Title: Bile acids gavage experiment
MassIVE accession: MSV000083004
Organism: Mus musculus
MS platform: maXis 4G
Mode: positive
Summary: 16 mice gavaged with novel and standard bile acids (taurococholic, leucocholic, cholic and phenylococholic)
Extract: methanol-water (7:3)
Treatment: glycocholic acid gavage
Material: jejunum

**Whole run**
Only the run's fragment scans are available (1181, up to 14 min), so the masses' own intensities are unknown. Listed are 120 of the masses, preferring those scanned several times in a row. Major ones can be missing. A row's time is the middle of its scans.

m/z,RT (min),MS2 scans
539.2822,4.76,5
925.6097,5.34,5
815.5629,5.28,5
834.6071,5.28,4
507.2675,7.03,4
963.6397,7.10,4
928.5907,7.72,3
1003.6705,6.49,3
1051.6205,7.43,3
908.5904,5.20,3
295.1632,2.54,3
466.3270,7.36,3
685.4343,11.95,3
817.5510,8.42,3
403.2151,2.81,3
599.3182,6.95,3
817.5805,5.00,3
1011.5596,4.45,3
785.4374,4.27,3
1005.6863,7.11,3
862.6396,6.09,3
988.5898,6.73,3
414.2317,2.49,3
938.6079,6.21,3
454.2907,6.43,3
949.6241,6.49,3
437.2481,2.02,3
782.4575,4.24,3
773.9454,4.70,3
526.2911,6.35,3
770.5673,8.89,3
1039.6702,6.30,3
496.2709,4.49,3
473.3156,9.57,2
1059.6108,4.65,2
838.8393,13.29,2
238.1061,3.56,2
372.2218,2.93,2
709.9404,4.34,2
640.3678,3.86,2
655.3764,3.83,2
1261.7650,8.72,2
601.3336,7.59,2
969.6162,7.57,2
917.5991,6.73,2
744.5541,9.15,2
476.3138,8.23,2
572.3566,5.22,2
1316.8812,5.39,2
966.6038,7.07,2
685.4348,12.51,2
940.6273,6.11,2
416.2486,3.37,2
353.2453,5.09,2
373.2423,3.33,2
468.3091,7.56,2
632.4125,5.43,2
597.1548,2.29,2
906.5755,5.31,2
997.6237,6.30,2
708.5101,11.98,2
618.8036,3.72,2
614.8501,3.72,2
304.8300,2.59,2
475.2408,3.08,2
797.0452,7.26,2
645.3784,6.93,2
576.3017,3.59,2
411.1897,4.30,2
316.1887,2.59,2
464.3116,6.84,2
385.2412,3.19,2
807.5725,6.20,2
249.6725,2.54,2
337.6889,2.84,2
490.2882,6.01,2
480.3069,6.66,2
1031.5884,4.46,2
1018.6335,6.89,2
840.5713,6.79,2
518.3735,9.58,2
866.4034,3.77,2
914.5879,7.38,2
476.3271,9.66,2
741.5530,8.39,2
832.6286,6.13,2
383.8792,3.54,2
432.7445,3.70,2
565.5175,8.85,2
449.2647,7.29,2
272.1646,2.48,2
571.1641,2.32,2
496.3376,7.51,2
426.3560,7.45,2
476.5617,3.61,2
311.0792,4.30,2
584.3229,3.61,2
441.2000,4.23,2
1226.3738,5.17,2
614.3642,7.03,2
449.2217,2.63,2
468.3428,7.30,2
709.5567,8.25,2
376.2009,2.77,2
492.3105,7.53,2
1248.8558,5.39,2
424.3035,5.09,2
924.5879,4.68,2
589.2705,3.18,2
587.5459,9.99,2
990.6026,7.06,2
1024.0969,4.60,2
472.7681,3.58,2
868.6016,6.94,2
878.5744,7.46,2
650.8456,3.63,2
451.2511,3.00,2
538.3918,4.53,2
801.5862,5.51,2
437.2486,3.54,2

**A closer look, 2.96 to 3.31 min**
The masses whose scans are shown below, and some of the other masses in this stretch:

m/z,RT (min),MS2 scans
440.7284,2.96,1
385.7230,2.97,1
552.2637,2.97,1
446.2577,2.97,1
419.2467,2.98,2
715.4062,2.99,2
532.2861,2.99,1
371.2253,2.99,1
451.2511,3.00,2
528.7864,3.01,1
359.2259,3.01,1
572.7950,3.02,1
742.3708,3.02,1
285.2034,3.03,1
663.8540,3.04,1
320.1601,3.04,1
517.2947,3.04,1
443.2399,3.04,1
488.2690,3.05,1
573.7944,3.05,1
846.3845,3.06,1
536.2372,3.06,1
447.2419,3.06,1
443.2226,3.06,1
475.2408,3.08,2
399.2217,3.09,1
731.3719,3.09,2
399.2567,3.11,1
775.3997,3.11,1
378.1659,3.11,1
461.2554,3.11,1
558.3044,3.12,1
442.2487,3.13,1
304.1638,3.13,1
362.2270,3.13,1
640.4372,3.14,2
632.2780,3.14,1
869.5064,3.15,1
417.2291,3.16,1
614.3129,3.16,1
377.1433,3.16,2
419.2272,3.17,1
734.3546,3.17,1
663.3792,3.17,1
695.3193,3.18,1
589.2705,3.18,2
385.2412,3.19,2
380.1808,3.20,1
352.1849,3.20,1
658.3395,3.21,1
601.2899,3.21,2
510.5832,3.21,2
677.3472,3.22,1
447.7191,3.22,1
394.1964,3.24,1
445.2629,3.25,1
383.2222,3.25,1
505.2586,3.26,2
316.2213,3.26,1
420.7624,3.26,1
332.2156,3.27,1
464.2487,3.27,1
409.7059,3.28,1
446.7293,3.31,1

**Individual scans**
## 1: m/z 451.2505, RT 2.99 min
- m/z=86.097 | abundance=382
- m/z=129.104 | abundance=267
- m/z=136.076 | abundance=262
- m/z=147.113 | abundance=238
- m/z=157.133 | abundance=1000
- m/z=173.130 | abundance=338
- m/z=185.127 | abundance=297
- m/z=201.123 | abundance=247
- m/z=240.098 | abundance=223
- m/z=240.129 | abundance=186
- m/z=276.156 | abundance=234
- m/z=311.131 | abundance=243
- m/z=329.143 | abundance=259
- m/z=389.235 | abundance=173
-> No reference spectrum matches. No confident formula. Fragments with one fitting formula: 86.097 C5H12N+. Often a marker: 86.097 (leucine or isoleucine immonium); isomers are possible.

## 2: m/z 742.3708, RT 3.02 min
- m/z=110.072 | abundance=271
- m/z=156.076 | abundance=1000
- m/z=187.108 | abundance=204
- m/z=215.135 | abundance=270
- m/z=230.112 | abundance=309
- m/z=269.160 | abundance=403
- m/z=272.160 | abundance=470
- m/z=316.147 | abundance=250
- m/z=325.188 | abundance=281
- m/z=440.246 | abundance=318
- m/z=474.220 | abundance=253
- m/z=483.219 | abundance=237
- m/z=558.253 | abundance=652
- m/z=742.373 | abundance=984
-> Formula only (level 4): C37H49F2N7O7, [M+H]+.
Annotated peaks: 742.373 C37H50F2N7O7+ (precursor); 558.253 C28H34F2N5O5+ loss of C9H16N2O2; 215.135 C11H17F2N2+; 187.108 C8H15N2O3+; 156.076 C6H10N3O2+

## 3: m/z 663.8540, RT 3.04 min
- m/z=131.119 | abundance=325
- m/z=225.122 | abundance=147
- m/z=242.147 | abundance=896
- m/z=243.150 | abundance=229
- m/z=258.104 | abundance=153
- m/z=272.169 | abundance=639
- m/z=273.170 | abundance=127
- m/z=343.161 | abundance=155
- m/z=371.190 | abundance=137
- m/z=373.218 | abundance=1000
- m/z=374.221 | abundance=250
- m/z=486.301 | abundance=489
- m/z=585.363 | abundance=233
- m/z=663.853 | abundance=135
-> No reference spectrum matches. No confident formula. Fragments with one fitting formula: 131.119 C6H15N2O+.

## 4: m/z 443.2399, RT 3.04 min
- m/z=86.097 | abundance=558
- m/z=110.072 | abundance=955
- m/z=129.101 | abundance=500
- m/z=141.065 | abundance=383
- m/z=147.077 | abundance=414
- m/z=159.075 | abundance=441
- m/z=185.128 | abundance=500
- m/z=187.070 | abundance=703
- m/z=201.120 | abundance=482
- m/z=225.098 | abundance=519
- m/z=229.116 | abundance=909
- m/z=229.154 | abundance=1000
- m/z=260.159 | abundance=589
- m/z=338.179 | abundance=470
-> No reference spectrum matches. No confident formula. Fragments with one fitting formula: 86.097 C5H12N+. Often a marker: 86.097 (leucine or isoleucine immonium); isomers are possible.

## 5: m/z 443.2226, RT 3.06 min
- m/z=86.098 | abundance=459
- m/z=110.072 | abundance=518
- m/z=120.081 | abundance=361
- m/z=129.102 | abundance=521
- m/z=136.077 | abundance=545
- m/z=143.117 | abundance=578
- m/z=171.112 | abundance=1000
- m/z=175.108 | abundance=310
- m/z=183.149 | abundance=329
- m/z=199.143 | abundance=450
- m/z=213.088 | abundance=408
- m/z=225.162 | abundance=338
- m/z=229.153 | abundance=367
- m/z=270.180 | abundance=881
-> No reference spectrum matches. No confident formula. Fragments with one fitting formula: 120.081 C8H10N+. Often a marker: 120.081 (phenylalanine immonium); isomers are possible.

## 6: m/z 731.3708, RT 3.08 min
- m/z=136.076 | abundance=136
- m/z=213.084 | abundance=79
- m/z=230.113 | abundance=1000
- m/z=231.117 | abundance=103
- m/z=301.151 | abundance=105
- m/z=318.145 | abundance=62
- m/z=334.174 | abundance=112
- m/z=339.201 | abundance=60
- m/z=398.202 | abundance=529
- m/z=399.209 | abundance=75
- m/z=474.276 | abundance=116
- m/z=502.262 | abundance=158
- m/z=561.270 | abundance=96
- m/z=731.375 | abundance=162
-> Best ion formula, uncertain: C34H51N8O10+. Confidence 0.65.
Annotated peaks: 731.375 C34H51N8O10+ (precursor); 230.113 C9H16N3O4+; 136.076 C8H10NO+

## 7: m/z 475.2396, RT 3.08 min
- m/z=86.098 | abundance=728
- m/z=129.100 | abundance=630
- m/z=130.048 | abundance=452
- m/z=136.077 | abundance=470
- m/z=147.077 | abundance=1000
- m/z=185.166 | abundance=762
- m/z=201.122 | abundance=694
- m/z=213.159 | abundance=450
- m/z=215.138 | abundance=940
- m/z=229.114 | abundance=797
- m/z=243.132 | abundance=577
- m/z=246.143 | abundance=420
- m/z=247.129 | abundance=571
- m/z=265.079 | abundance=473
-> Best ion formula, uncertain: C20H35N4O9+. This spectrum alone may not be enough to confirm it. Confidence 0.53.
Annotated peaks: 247.129 C10H19N2O5+; 243.132 C11H19N2O4+; 229.114 C5H17N4O6+; 215.138 C10H19N2O3+; 213.159 C11H21N2O2+; 147.077 C5H11N2O3+; 136.077 C8H10NO+

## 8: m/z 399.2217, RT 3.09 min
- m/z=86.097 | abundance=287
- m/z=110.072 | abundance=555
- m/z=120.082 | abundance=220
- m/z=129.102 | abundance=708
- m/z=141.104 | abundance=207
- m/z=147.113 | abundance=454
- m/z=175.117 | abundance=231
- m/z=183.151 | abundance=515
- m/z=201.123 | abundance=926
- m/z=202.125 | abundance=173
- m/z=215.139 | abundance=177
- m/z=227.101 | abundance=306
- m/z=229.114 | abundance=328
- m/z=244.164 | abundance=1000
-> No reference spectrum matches. No confident formula. Fragments with one fitting formula: 120.082 C8H10N+, 86.097 C5H12N+. Often a marker: 120.082 (phenylalanine immonium), 86.097 (leucine or isoleucine immonium); isomers are possible.

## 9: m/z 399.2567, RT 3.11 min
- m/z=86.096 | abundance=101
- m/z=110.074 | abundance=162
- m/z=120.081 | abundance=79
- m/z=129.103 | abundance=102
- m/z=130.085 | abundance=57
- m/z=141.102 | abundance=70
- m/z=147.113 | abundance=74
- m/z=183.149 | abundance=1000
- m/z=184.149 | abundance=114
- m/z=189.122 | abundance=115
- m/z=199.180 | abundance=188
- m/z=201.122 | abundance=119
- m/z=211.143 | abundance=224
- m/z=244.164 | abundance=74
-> C19H35N4O5+; most likely C19H34N4O5 as [M+H]+. No structure assigned. Confidence 0.87. Likely class: Polypeptides.
Annotated peaks: 211.143 C11H19N2O2+ loss of C8H16N2O3; 201.122 C9H17N2O3+ loss of C10H18N2O2; 199.180 C11H23N2O+; 183.149 C10H19N2O+; 147.113 C6H15N2O2+; 141.102 C7H13N2O+; 129.103 C6H13N2O+; 120.081 C8H10N+; 86.096 C5H12N+

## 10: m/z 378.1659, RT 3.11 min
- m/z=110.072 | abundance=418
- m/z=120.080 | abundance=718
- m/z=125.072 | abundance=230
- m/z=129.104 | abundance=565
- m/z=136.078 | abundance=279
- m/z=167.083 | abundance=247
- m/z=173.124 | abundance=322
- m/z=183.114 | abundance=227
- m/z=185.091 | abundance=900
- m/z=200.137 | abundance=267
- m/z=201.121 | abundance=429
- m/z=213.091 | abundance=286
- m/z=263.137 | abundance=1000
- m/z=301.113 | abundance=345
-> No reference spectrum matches. No confident formula. Fragments with one fitting formula: 125.072 C6H9N2O+.

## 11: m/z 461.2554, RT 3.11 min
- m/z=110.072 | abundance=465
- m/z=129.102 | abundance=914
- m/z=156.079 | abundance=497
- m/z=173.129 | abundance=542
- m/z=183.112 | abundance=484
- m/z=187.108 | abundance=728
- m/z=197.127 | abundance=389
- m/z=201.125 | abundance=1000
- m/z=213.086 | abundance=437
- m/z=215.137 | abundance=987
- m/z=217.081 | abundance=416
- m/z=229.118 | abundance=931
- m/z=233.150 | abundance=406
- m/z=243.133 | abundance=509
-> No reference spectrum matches. No confident formula.

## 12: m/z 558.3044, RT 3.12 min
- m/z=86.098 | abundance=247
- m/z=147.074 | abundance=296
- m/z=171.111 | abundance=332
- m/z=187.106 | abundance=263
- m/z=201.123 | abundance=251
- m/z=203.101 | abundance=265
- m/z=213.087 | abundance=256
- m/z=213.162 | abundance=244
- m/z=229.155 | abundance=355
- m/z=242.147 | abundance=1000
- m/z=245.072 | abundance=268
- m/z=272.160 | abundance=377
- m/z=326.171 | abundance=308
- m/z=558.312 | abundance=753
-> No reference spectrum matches. No confident formula.

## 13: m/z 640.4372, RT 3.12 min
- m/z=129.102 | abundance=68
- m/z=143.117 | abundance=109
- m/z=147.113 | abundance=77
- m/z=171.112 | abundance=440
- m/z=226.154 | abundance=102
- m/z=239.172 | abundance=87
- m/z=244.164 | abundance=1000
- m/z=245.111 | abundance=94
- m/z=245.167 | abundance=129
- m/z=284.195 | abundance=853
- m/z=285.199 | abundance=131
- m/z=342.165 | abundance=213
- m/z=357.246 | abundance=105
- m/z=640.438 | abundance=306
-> C31H58N7O7+; most likely C31H57N7O7 as [M+H]+. No structure assigned. Confidence 0.88.
Annotated peaks: 640.438 C31H58N7O7+ (precursor); 357.246 C12H33N6O6+; 342.165 C15H24N3O6+; 239.172 C8H23N4O4+; 171.112 C8H15N2O2+; 147.113 C6H15N2O2+; 129.102 C6H13N2O+

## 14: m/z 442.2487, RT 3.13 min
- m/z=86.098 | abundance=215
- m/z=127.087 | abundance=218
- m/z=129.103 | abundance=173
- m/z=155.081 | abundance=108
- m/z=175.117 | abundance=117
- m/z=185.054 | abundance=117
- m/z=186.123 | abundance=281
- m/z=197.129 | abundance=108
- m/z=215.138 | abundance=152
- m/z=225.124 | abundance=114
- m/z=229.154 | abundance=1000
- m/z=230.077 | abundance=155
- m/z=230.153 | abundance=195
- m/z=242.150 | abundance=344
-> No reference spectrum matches. No confident formula. Fragments with one fitting formula: 129.103 C6H13N2O+.

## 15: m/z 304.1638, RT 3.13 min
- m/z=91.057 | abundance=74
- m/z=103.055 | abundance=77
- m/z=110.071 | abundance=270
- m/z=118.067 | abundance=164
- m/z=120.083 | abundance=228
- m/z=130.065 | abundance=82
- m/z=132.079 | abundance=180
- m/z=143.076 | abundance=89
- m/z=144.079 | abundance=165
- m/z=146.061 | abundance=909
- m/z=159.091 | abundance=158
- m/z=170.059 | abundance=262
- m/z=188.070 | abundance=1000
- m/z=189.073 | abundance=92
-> Tentatively Val-trp, CC(C)C(N)C(=O)NC(Cc1c[nH]c2ccccc12)C(=O)O or a related isomer (C16H21N3O3, [M+H]+). Confidence 0.59. Likely class: Carboxylic acids and derivatives.
Annotated peaks: 188.070 C11H10NO2+ loss of C5H12N2O; 170.059 C11H8NO+ loss of C5H14N2O2; 159.091 C10H11N2+ loss of C6H11NO3; 146.061 C9H8NO+ loss of C7H14N2O2; 130.065 C9H8N+ loss of C7H14N2O3; 110.071 C5H8N3+ loss of C11H14O3; 103.055 C8H7+

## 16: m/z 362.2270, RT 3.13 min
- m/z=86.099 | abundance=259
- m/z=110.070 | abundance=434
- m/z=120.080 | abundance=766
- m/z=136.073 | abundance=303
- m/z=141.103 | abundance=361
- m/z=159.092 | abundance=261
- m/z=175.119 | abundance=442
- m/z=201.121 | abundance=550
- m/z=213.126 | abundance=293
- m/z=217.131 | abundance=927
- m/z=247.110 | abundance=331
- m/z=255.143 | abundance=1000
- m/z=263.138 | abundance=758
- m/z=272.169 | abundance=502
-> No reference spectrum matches. Candidate ion formulas, none certain: C16H32N3O6+ 0.08. Fragments with one fitting formula: 141.103 C7H13N2O+, 120.080 C8H10N+, 110.070 C5H8N3+. Often a marker: 120.080 (phenylalanine immonium), 110.070 (histidine immonium); isomers are possible.

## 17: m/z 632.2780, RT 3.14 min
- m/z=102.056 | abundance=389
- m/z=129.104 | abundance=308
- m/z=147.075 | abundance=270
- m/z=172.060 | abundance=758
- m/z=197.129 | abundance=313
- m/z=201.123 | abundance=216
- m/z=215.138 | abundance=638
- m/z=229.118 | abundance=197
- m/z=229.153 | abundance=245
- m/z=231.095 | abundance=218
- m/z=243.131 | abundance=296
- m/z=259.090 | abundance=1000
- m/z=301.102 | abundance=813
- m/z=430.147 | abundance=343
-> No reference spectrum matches. No confident formula. Fragments with one fitting formula: 147.075 C5H11N2O3+.

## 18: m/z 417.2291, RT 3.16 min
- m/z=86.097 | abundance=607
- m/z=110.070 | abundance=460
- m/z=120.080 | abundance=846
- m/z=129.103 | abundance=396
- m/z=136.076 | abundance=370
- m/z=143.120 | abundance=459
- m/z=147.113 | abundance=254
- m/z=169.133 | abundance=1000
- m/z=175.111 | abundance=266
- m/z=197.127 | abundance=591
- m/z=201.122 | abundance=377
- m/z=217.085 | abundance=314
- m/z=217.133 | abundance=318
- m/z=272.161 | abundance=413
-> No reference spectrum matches. No confident formula. Fragments with one fitting formula: 147.113 C6H15N2O2+, 136.076 C8H10NO+, 129.103 C6H13N2O+, 120.080 C8H10N+, 86.097 C5H12N+. Often a marker: 136.076 (tyrosine immonium), 120.080 (phenylalanine immonium), 86.097 (leucine or isoleucine immonium); isomers are possible.

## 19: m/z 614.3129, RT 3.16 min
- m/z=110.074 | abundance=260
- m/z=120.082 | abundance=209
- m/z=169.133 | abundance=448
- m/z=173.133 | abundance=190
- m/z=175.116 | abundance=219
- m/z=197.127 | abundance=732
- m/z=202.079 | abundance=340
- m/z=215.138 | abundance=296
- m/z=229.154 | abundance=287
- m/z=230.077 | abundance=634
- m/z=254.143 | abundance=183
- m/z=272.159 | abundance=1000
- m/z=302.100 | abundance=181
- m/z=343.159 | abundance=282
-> C26H44N7O10+; most likely C26H43N7O10 as [M+H]+. No structure assigned. This scan alone may not settle the call. Confidence 0.82.
Annotated peaks: 230.077 C8H12N3O5+; 229.154 C11H21N2O3+; 197.127 C8H15N5O+•; 173.133 C13H17+; 169.133 C9H17N2O+

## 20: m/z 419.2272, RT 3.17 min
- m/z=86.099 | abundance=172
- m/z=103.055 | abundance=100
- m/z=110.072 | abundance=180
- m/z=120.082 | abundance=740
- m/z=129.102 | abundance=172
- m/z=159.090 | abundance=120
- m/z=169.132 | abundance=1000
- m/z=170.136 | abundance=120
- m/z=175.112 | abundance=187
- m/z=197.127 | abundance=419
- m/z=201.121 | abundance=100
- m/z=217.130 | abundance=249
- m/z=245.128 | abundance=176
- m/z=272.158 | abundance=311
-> C21H31N4O5+; most likely C21H30N4O5 as [M+H]+. No structure assigned. Confidence 0.77.
Candidates for C21H30N4O5 [M+H]+, with the chance of each: CC(C)C(NC(=O)C1CCCN1C(=O)C(N)Cc1ccccc1)C(=O)NCC(=O)O (in silico), p=13%; CC(C)C(NC(=O)CNC(=O)C1CCCN1C(=O)C(N)Cc1ccccc1)C(=O)O (in silico), p=3%; none of these, p=84%
Annotated peaks: 245.128 C14H17N2O2+ loss of C7H14N2O3; 217.130 C8H17N4O3+; 175.112 C12H15O+; 169.132 C9H17N2O+; 129.102 C6H13N2O+; 120.082 C8H10N+; 110.072 C5H8N3+; 103.055 C8H7+

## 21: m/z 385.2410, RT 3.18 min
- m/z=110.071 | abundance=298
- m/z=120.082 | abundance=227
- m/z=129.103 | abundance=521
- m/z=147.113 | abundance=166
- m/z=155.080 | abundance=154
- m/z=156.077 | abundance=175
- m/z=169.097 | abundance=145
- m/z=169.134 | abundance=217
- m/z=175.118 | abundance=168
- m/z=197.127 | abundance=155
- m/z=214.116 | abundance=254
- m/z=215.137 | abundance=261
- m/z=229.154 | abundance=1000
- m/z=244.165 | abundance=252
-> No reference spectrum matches. No confident formula. Fragments with one fitting formula: 169.134 C9H17N2O+, 147.113 C6H15N2O2+, 120.082 C8H10N+. Often a marker: 120.082 (phenylalanine immonium); isomers are possible.

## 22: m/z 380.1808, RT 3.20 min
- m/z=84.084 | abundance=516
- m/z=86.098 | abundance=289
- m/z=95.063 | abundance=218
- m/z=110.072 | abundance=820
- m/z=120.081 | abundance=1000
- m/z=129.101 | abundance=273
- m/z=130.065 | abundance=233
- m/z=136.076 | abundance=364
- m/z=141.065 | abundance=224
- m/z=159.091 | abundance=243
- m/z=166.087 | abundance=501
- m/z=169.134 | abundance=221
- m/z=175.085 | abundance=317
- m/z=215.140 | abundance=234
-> Best ion formula, uncertain: C18H26N3O6+. This scan alone may not settle the call. Confidence 0.77.
Candidates for C18H25N3O6 [M+H]+, with the chance of each: Val-Asp-Phe, CC(C)C(N)C(=O)NC(CC(=O)O)C(=O)NC(Cc1ccccc1)C(=O)O, p=11%; Asp-Val-Phe, CC(C)C(NC(=O)C(N)CC(=O)O)C(=O)NC(Cc1ccccc1)C(=O)O, p=6%; none of these, p=83%
Annotated peaks: 215.140 C10H19N2O3+ loss of C8H7NO3; 169.134 C9H17N2O+; 166.087 C9H12NO2+; 159.091 C10H11N2+; 141.065 C6H9N2O2+; 136.076 C8H10NO+; 130.065 C9H8N+; 120.081 C8H10N+

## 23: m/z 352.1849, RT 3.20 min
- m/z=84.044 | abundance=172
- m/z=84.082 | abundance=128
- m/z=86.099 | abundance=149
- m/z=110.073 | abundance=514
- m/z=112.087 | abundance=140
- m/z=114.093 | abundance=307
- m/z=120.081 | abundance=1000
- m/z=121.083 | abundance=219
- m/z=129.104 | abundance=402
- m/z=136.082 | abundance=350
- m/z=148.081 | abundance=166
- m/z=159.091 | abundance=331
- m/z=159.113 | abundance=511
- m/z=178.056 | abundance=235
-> C17H26N3O5+; most likely C17H25N3O5 as [M+H]+. No structure assigned. This scan alone may not settle the call. Confidence 0.79.
Candidates for C17H25N3O5 [M+H]+, with the chance of each: Ser-Val-Phe, CC(C)C(NC(=O)C(N)CO)C(=O)NC(Cc1ccccc1)C(=O)O, p=21%; CCCC(NC(=O)C(N)CO)C(=O)NC(Cc1ccccc1)C(=O)O (in silico), p=3%; Val-Ser-Phe, CC(C)C(N)C(=O)NC(CO)C(=O)NC(Cc1ccccc1)C(=O)O, p=3%; none of these, p=73%
Annotated peaks: 159.113 C7H15N2O2+ loss of C10H11NO3; 159.091 C10H11N2+ loss of C7H15NO5; 120.081 C8H10N+; 112.087 C5H10N3+; 84.082 C5H10N+; 84.044 C4H6NO+

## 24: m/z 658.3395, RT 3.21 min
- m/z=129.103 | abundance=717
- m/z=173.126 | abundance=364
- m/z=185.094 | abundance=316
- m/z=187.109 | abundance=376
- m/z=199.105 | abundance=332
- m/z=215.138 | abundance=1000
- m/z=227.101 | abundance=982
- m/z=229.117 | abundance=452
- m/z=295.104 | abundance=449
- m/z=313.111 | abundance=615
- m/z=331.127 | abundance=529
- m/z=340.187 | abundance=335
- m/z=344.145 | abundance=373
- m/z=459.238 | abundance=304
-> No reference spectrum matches. No confident formula. Fragments with one fitting formula: 129.103 C6H13N2O+.

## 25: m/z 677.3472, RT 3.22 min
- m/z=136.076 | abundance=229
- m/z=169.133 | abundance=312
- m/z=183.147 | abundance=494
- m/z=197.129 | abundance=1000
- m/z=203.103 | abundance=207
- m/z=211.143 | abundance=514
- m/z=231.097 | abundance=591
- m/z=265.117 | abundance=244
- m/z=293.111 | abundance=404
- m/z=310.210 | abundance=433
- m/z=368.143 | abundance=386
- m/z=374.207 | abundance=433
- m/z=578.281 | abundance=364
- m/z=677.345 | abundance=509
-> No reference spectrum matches. Candidate ion formulas, none certain: C31H53N2O14+ 0.10.

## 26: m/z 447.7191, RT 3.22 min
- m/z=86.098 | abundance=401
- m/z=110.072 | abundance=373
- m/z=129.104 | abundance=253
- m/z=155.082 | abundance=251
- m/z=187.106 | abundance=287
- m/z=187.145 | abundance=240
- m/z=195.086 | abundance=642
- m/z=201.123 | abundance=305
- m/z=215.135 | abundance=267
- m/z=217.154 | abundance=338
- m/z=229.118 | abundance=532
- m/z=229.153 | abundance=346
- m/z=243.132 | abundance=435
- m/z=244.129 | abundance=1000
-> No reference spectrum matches. No confident formula.

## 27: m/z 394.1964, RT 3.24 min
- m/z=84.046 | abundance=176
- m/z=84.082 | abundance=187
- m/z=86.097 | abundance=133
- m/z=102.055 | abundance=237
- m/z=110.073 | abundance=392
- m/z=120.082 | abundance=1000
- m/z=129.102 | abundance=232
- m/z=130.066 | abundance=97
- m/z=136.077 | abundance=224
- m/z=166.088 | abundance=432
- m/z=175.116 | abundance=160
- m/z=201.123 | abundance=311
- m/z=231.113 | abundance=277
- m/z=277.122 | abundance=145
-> C19H28N3O6+; most likely C19H27N3O6 as [M+H]+. No structure assigned. Confidence 0.97.
Candidates for C19H27N3O6 [M+H]+, with the chance of each: Glu-Phe-Val, CC(C)C(NC(=O)C(Cc1ccccc1)NC(=O)C(N)CCC(=O)O)C(=O)O, p=20%; Glu-Val-Phe, CC(C)C(NC(=O)C(N)CCC(=O)O)C(=O)NC(Cc1ccccc1)C(=O)O, p=17%; Val-Glu-Phe, CC(C)C(N)C(=O)NC(CCC(=O)O)C(=O)NC(Cc1ccccc1)C(=O)O, p=4%; Phe-Glu-Val, CC(C)C(NC(=O)C(CCC(=O)O)NC(=O)C(N)Cc1ccccc1)C(=O)O, p=3%; none of these, p=56%
Annotated peaks: 277.122 C17H15N3O+•; 231.113 C13H15N2O2+ loss of C6H13NO4; 201.123 C9H17N2O3+ loss of C10H11NO3; 136.077 C8H10NO+; 130.066 C9H8N+; 129.102 C6H13N2O+; 120.082 C8H10N+; 102.055 C4H8NO2+; 86.097 C5H12N+

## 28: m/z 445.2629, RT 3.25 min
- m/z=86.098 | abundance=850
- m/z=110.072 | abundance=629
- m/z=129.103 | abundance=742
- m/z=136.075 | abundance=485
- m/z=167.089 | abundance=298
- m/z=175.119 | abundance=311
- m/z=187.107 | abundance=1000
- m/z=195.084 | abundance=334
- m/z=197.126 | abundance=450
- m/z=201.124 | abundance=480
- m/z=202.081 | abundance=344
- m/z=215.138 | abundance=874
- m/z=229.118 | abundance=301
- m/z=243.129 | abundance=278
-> C20H37N4O7+; most likely C20H36N4O7 as [M+H]+. No structure assigned. This scan alone may not settle the call. Confidence 0.76.
Annotated peaks: 243.129 C6H19N4O6+; 229.118 C10H17N2O4+; 202.081 C7H12N3O4+; 201.124 C9H17N2O3+; 187.107 C8H15N2O3+; 175.119 C6H15N4O2+; 136.075 C8H10NO+; 129.103 C6H13N2O+

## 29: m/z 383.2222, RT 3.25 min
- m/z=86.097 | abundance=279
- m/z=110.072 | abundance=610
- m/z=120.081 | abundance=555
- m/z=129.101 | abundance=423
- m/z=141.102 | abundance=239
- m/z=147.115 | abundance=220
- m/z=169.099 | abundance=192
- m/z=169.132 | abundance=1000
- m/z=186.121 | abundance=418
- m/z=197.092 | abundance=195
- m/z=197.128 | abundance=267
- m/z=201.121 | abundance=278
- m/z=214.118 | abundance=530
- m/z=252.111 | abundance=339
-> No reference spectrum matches. No confident formula. Fragments with one fitting formula: 120.081 C8H10N+, 86.097 C5H12N+. Often a marker: 120.081 (phenylalanine immonium), 86.097 (leucine or isoleucine immonium); isomers are possible.

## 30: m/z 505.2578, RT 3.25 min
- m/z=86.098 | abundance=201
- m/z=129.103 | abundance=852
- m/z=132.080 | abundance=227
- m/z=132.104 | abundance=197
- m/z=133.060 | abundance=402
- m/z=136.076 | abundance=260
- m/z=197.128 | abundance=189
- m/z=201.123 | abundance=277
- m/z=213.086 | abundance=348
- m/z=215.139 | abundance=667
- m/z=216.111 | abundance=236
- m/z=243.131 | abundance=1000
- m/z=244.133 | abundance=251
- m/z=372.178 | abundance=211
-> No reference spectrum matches. No confident formula. Fragments with one fitting formula: 132.080 C9H10N+, 129.103 C6H13N2O+.

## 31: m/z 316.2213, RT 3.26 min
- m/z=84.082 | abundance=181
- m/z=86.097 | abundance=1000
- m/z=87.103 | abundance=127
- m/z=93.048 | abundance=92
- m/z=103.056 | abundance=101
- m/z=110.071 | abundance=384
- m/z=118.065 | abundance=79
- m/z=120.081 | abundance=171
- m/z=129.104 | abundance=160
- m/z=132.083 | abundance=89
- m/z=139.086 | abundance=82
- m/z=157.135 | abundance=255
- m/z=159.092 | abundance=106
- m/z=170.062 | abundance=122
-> Best ion formula, uncertain: C15H30N3O4+. This scan alone may not settle the call. Confidence 0.68.
Annotated peaks: 159.092 C10H11N2+; 157.135 C8H17N2O+ loss of C7H13NO3; 139.086 C7H11N2O+ loss of C8H19NO3; 120.081 C8H10N+; 118.065 C8H8N+; 110.071 C5H8N3+; 86.097 C5H12N+; 84.082 C5H10N+

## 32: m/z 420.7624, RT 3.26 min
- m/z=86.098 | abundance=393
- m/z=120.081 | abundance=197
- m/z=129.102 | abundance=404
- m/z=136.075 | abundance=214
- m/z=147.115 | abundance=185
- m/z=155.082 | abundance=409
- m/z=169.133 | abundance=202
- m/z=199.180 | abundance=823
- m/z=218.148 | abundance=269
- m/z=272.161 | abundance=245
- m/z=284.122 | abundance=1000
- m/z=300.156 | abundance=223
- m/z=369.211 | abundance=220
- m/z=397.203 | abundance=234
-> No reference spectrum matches. No confident formula. Fragments with one fitting formula: 120.081 C8H10N+. Often a marker: 120.081 (phenylalanine immonium); isomers are possible.

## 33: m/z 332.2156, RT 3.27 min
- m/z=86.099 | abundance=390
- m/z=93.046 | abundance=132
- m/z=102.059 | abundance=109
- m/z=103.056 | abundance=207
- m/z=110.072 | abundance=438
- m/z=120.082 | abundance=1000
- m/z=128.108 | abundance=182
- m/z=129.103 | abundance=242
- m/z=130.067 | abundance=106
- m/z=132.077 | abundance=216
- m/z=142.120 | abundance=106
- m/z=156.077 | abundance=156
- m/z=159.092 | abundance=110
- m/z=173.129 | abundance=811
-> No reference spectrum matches. No confident formula. Fragments with one fitting formula: 159.092 C10H11N2+.

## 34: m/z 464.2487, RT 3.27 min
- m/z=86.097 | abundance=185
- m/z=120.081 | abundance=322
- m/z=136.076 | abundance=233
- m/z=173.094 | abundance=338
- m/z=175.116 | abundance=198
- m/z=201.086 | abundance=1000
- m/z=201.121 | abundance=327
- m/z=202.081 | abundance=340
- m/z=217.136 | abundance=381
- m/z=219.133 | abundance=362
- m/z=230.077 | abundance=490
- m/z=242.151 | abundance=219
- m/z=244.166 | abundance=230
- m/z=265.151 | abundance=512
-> Best ion formula, uncertain: C22H34N5O6+. This spectrum alone may not be enough to confirm it. Confidence 0.57.
Annotated peaks: 265.151 C9H21N4O5+ loss of C13H13NO; 244.166 C11H22N3O3+; 242.151 C11H20N3O3+; 230.077 C8H12N3O5+; 219.133 C9H19N2O4+; 202.081 C7H12N3O4+; 201.086 C8H13N2O4+; 173.094 C10H11N3+•; 136.076 C8H10NO+; 120.081 C8H10N+; 86.097 C5H12N+

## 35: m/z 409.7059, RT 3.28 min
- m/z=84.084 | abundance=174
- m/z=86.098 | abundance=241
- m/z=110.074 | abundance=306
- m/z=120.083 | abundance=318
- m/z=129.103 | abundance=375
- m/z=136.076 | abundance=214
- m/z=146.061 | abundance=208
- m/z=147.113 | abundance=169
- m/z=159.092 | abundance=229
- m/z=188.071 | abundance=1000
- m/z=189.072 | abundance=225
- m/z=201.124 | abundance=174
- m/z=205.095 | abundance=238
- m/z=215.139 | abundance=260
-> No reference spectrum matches. No confident formula. Fragments with one fitting formula: 136.076 C8H10NO+, 129.103 C6H13N2O+. Often a marker: 136.076 (tyrosine immonium); isomers are possible.

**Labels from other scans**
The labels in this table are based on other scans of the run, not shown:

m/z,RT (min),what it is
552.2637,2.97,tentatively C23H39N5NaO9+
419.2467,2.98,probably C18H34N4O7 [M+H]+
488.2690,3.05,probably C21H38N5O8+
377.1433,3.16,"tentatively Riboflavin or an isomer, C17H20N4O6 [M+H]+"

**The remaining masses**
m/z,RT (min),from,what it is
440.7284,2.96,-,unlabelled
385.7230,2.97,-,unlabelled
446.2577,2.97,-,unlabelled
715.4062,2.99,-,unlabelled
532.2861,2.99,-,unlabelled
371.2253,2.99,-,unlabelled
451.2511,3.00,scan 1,unlabelled
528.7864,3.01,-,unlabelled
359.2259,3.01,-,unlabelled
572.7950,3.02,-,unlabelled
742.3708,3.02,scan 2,probably C37H49F2N7O7 [M+H]+
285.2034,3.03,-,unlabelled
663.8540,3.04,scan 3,unlabelled
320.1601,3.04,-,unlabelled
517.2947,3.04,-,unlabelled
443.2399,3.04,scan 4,unlabelled
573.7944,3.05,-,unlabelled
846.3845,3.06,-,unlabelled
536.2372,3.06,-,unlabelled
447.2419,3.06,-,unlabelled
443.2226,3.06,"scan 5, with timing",probably [M+2Na-H]+ of the molecule that gives 399.2567 (C19H34N4O5)
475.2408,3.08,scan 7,tentatively C20H35N4O9+
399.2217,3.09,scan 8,unlabelled
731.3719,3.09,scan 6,tentatively C34H51N8O10+
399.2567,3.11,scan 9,probably C19H34N4O5 [M+H]+
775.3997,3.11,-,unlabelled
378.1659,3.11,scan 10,unlabelled
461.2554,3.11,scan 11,unlabelled
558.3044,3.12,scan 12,unlabelled
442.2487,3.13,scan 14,unlabelled
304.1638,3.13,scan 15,"tentatively Val-trp or an isomer, C16H21N3O3 [M+H]+"
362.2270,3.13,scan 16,unlabelled
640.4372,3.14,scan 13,probably C31H57N7O7 [M+H]+
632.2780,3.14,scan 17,unlabelled
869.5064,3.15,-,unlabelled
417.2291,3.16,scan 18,unlabelled
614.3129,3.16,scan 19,probably C26H43N7O10 [M+H]+
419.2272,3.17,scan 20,probably C21H30N4O5 [M+H]+
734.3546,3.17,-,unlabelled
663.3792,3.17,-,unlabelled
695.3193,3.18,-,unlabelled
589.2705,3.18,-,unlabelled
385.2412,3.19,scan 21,unlabelled
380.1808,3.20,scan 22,tentatively C18H26N3O6+
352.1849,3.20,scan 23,probably C17H25N3O5 [M+H]+
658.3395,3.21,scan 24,unlabelled
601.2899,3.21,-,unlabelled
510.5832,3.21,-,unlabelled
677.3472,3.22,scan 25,unlabelled
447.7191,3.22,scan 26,unlabelled
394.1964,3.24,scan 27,probably C19H27N3O6 [M+H]+
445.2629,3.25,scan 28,probably C20H36N4O7 [M+H]+
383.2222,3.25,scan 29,unlabelled
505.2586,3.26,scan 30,unlabelled
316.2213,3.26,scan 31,tentatively C15H30N3O4+
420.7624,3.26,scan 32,unlabelled
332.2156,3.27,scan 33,unlabelled
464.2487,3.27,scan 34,tentatively C22H34N5O6+
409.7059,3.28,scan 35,unlabelled
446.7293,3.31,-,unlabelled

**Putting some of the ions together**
- At 3.11 min, 2 masses probably come from one molecule, C19H34N4O5: 399.2567 [M+H]+ and 443.2226 [M+2Na-H]+.